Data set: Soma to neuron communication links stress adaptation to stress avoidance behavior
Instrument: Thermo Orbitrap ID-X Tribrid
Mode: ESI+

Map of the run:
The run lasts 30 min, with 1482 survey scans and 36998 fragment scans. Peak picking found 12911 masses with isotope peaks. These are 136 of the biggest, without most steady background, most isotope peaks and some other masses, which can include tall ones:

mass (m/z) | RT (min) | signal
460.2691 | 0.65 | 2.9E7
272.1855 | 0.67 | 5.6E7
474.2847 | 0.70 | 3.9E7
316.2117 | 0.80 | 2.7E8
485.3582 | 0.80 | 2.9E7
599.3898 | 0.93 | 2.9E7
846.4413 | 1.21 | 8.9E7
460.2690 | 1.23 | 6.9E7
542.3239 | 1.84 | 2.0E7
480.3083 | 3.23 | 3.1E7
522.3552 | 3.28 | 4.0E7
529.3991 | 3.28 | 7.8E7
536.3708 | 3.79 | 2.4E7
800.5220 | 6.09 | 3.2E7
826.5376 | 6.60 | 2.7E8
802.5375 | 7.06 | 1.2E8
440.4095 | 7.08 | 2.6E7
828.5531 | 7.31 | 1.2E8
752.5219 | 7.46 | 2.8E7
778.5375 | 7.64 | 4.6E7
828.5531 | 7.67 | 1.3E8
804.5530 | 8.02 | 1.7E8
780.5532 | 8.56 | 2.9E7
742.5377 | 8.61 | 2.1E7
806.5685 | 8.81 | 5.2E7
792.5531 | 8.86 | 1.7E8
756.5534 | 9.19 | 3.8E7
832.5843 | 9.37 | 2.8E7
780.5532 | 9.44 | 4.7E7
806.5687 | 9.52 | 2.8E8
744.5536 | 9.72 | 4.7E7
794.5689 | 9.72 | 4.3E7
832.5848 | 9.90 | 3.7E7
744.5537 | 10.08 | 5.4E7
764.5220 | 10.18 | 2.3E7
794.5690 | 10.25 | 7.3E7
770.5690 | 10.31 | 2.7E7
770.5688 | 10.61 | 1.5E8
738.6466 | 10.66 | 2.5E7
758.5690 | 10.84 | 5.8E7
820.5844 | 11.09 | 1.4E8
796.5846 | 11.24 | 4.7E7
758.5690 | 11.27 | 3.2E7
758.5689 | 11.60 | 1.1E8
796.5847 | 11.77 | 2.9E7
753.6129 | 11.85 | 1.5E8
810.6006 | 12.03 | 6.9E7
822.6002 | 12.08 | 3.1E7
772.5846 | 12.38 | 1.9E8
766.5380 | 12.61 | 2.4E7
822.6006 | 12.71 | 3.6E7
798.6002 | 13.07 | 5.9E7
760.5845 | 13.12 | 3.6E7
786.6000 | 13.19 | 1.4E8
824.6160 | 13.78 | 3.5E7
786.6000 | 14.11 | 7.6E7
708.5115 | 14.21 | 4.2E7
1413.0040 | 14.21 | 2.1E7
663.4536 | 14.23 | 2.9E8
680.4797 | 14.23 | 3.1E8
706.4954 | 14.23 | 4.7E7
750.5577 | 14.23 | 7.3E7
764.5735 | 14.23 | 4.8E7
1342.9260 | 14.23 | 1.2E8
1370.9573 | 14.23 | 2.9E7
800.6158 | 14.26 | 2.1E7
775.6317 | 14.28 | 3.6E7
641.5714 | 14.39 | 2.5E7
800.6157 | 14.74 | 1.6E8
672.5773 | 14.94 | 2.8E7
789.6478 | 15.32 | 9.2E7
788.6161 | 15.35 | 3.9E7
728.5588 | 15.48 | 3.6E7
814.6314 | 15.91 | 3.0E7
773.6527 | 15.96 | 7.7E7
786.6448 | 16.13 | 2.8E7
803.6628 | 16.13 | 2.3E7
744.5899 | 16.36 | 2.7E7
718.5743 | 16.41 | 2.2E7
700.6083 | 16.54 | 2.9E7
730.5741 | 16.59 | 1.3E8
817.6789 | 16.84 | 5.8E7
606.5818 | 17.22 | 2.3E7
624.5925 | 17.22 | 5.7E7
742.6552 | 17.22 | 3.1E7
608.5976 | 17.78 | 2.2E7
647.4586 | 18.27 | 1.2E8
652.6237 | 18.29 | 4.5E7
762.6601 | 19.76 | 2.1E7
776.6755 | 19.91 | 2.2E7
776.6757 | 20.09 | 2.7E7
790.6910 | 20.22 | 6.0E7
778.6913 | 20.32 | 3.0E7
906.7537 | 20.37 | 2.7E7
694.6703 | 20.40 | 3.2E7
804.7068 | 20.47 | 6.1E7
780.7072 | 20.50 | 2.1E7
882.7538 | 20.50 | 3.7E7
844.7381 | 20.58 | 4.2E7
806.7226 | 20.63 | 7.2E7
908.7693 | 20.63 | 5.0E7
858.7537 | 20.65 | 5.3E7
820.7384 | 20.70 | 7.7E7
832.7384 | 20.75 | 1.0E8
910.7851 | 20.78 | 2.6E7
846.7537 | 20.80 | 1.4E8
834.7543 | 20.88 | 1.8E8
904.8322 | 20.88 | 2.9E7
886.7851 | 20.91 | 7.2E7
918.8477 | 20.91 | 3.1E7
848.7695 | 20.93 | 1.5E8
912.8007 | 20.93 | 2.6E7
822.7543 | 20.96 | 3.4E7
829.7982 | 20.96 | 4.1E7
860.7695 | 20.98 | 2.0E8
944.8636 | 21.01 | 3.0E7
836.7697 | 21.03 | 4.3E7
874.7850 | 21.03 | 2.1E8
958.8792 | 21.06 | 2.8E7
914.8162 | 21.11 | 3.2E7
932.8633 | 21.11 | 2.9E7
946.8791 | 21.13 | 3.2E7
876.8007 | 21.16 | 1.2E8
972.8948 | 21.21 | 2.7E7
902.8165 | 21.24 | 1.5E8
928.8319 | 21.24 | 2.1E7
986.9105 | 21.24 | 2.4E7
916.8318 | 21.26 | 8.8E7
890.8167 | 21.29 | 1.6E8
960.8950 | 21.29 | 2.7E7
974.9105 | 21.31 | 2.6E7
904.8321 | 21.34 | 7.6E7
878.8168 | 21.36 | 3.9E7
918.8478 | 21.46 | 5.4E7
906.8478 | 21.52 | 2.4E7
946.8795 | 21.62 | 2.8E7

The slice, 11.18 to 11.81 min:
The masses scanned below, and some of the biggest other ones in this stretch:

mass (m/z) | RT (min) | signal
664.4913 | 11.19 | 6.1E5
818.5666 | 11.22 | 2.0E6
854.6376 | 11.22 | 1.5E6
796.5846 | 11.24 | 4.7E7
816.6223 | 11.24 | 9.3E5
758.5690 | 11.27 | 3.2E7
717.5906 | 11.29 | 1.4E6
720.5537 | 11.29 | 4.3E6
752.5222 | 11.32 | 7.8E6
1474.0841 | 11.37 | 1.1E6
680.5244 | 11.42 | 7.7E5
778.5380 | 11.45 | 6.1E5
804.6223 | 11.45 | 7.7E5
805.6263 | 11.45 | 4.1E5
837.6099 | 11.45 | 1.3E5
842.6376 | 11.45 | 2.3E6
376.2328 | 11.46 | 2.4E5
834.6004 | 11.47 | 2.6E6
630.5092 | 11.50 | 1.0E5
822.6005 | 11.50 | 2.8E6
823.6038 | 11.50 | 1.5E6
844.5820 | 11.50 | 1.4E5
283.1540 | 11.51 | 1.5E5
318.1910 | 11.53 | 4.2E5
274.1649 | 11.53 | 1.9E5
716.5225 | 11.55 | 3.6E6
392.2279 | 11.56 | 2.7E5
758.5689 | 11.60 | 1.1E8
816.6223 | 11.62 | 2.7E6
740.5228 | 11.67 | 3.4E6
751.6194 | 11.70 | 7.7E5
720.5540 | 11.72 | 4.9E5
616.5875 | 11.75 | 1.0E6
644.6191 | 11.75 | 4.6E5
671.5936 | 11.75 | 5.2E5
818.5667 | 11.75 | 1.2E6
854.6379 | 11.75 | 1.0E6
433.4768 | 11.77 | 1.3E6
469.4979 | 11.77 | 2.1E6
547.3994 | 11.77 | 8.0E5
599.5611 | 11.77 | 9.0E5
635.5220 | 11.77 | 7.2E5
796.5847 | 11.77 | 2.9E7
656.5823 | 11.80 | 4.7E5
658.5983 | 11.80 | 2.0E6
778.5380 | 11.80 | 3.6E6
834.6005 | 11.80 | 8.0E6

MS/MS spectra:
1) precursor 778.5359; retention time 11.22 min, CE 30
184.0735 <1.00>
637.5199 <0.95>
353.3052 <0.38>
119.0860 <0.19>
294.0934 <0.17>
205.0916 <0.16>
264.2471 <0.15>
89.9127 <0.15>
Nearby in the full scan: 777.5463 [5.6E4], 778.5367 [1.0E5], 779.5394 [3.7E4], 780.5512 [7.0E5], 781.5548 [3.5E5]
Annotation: Composition C44H77NO8P+; not identified further. Class: Glycerophospholipids.
Assigned peaks: 119.0860 = C9H11+; 184.0735 = C5H15NO4P+; 353.3052 = C22H41O3+; 637.5199 = C38H72NO4P+•

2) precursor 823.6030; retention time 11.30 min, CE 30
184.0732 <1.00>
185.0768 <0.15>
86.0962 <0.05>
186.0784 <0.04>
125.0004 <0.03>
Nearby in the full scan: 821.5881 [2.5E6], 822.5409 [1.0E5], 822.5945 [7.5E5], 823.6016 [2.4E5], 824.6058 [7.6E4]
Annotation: Best ion formula, uncertain: C47H85NO8P+.

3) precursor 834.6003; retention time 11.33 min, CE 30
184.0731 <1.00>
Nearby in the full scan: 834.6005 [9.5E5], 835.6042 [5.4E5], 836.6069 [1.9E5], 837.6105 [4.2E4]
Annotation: C48H85NO8P+; most likely C48H84NO8P as [M+H]+. No structure assigned. Class: Glycerophospholipids.
Assigned peaks: 184.0731 = C5H15NO4P+

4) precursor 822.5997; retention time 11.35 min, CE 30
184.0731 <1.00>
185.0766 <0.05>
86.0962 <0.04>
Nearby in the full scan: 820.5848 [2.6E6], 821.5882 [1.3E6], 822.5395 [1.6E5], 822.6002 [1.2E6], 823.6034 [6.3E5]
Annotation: Composition C47H85NO8P+; not identified further. Class: Glycerophospholipids.
Assigned peaks: 184.0731 = C5H15NO4P+

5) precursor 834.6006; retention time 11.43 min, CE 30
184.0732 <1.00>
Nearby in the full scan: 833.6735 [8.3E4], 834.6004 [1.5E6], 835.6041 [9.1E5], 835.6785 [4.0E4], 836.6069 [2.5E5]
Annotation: [M+H]+ of PC 40:6, C48H84NO8P.
Assigned peaks: 184.0732 = C5H15NO4P+

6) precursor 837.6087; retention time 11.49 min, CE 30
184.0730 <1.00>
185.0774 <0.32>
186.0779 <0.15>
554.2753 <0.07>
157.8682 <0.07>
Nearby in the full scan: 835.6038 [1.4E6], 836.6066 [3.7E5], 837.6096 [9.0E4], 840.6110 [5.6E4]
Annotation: Best ion formula, uncertain: C47H86N2O8P+. This ion alone may not settle the call.
Assigned peaks: 184.0730 = C5H15NO4P+

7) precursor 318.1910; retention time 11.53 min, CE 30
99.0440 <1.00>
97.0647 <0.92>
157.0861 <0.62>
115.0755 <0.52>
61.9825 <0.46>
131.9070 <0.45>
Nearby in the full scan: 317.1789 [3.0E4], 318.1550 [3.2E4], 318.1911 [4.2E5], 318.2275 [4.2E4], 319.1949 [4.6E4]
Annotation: C15H28NO6+; most likely C15H24O6 as [M+NH4]+. No structure assigned.
Assigned peaks: 97.0647 = C6H9O+; 99.0440 = C5H7O2+; 115.0755 = C6H11O2+; 157.0861 = C8H13O3+

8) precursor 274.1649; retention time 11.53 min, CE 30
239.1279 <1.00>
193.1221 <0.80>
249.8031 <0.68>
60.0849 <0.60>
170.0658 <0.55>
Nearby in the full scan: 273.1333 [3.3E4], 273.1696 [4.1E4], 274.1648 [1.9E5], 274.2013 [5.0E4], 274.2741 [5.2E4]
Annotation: Composition C13H24NO5+; not identified further. This scan alone may not settle the call.

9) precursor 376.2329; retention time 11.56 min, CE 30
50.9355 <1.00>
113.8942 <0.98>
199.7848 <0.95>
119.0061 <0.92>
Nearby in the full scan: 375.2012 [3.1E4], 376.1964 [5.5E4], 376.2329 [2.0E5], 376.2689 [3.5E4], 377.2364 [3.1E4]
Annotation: Best ion formula, uncertain: C18H34NO7+. This scan alone may not settle the call. Some main peaks are unassigned, so the spectrum may be mixed.

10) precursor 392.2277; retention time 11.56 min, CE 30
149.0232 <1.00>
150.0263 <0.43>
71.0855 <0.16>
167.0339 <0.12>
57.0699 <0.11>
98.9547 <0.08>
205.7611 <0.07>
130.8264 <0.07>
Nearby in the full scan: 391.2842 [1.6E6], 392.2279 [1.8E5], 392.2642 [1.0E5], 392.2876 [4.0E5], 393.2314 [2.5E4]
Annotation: Best ion formula, uncertain: C18H34NO8+. This ion alone may not settle the call. The spectrum may be mixed.
Assigned peaks: 57.0699 = C4H9+; 71.0855 = C5H11+; 149.0232 = C8H5O3+; 167.0339 = C8H7O4+

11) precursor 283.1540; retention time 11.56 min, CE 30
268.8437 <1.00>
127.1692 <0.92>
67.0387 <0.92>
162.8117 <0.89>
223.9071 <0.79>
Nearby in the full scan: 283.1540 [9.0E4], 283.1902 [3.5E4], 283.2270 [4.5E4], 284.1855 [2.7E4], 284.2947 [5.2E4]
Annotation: Best ion formula, uncertain: C15H23O5+. This ion alone may not settle the call. Some main peaks are unassigned, so the spectrum may be mixed. The spectrum may be mixed.

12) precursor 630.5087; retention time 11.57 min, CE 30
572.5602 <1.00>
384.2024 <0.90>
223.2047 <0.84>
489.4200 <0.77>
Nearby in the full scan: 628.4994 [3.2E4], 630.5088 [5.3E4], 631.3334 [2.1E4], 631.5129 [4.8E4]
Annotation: Best ion formula, uncertain: C39H68NO5+. This scan alone may not settle the call. Some main peaks are unassigned, so the spectrum may be mixed.

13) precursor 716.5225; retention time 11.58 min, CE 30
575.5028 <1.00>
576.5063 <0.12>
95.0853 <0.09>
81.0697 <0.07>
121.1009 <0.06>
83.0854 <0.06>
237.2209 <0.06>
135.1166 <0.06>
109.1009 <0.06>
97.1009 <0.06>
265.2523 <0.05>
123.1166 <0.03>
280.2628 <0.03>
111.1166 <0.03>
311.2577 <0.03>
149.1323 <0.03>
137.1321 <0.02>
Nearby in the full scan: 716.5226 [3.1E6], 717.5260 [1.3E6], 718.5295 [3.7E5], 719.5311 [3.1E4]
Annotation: phosphatidylethanolamine; PE 34:2; C39H74NO8P; [M+H]+.
Assigned peaks: 81.0697 = C6H9+; 83.0854 = C6H11+; 95.0853 = C7H11+; 97.1009 = C7H13+; 109.1009 = C8H13+; 121.1009 = C9H13+; 135.1166 = C10H15+; 237.2209 = C16H29O+; 265.2523 = C18H33O+; 575.5028 = C37H67O4+

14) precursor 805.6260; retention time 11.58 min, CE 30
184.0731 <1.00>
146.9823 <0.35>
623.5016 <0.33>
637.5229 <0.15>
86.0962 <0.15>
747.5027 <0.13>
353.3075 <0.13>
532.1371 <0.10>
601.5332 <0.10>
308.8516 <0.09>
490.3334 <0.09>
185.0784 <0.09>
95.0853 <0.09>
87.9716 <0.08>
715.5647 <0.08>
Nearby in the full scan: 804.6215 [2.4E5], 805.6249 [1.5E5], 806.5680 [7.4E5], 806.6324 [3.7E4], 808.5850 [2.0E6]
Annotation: Small ions: 95.0853 C7H11+, 86.0962 C5H12N+. Formula: undetermined. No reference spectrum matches.

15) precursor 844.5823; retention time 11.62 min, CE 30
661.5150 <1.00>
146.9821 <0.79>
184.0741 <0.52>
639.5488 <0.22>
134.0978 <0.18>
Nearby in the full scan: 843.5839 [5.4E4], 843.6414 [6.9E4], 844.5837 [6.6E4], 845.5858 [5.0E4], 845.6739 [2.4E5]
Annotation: Best ion formula, uncertain: C47H84NNaO8P+.
Assigned peaks: 146.9821 = C2H5NaO4P+; 639.5488 = C46H71O+

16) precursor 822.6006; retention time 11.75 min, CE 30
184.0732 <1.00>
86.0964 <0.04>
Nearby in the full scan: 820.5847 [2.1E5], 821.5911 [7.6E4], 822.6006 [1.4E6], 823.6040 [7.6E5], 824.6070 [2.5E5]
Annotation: Best ion formula, uncertain: C47H85NO8P+.
Assigned peaks: 184.0732 = C5H15NO4P+

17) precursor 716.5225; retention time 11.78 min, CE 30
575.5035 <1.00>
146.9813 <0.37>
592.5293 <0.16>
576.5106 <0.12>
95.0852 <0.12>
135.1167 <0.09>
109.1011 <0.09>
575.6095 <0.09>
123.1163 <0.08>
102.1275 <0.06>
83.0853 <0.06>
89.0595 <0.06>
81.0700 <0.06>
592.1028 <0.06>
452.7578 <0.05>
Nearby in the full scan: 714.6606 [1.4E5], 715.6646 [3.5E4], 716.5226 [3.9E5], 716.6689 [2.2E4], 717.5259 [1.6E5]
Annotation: [M+H]+ of PE 34:2, C39H74NO8P.
Assigned peaks: 81.0700 = C6H9+; 83.0853 = C6H11+; 95.0852 = C7H11+; 102.1275 = C6H16N+; 109.1011 = C8H13+; 123.1163 = C9H15+; 135.1167 = C10H15+; 575.5035 = C37H67O4+; 576.5106 = C33H71NO4P+; 592.5293 = C37H70NO4+

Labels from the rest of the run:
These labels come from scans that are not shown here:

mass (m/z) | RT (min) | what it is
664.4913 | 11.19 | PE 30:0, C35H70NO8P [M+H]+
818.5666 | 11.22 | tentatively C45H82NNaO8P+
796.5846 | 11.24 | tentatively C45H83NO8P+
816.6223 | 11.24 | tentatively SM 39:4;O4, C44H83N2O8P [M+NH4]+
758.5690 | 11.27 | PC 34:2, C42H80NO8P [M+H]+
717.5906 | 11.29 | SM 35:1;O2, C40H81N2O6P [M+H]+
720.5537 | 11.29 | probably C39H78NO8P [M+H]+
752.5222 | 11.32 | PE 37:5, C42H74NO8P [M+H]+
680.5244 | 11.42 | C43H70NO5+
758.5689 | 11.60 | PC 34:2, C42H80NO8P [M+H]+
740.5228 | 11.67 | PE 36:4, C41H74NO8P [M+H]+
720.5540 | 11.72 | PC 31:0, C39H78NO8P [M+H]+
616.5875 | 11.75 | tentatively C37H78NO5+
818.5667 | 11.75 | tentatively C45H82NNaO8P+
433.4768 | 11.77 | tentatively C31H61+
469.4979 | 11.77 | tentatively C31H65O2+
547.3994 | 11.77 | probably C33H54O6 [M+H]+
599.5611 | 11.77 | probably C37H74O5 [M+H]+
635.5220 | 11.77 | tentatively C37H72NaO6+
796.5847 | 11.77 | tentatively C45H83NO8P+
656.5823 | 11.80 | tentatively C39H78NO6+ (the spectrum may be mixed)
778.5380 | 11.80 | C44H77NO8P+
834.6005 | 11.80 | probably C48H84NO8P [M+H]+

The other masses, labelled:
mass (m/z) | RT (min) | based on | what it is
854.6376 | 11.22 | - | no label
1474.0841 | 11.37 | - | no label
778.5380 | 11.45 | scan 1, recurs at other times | C44H77NO8P+ (perhaps background, or a peak's tail)
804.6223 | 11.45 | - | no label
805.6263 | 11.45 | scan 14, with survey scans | probably an isotope peak of 804.6223
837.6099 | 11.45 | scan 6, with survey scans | probably an isotope peak of 834.6004, and not the ion that its scan alone suggests
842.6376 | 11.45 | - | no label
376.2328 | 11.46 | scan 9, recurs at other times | tentatively C18H34NO7+ (the spectrum may be mixed) (perhaps background, or a peak's tail)
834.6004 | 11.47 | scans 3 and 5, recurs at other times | PC 40:6, C48H84NO8P [M+H]+ (perhaps background, or a peak's tail)
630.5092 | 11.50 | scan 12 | tentatively C39H68NO5+ (the spectrum may be mixed)
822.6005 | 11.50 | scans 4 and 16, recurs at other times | C47H85NO8P+ (perhaps background, or a peak's tail)
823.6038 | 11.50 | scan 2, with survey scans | probably an isotope peak of 822.6005
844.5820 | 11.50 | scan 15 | tentatively C47H84NNaO8P+
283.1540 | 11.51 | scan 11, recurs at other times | tentatively C15H23O5+ (the spectrum may be mixed) (perhaps background, or a peak's tail)
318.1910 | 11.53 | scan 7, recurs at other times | probably C15H24O6 [M+NH4]+ (perhaps background, or a peak's tail)
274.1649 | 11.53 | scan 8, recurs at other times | probably C13H24NO5+ (perhaps background, or a peak's tail)
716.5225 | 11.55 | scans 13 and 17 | PE 34:2, C39H74NO8P [M+H]+
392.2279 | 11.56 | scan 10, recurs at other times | tentatively C18H34NO8+ (the spectrum may be mixed) (perhaps background, or a peak's tail)
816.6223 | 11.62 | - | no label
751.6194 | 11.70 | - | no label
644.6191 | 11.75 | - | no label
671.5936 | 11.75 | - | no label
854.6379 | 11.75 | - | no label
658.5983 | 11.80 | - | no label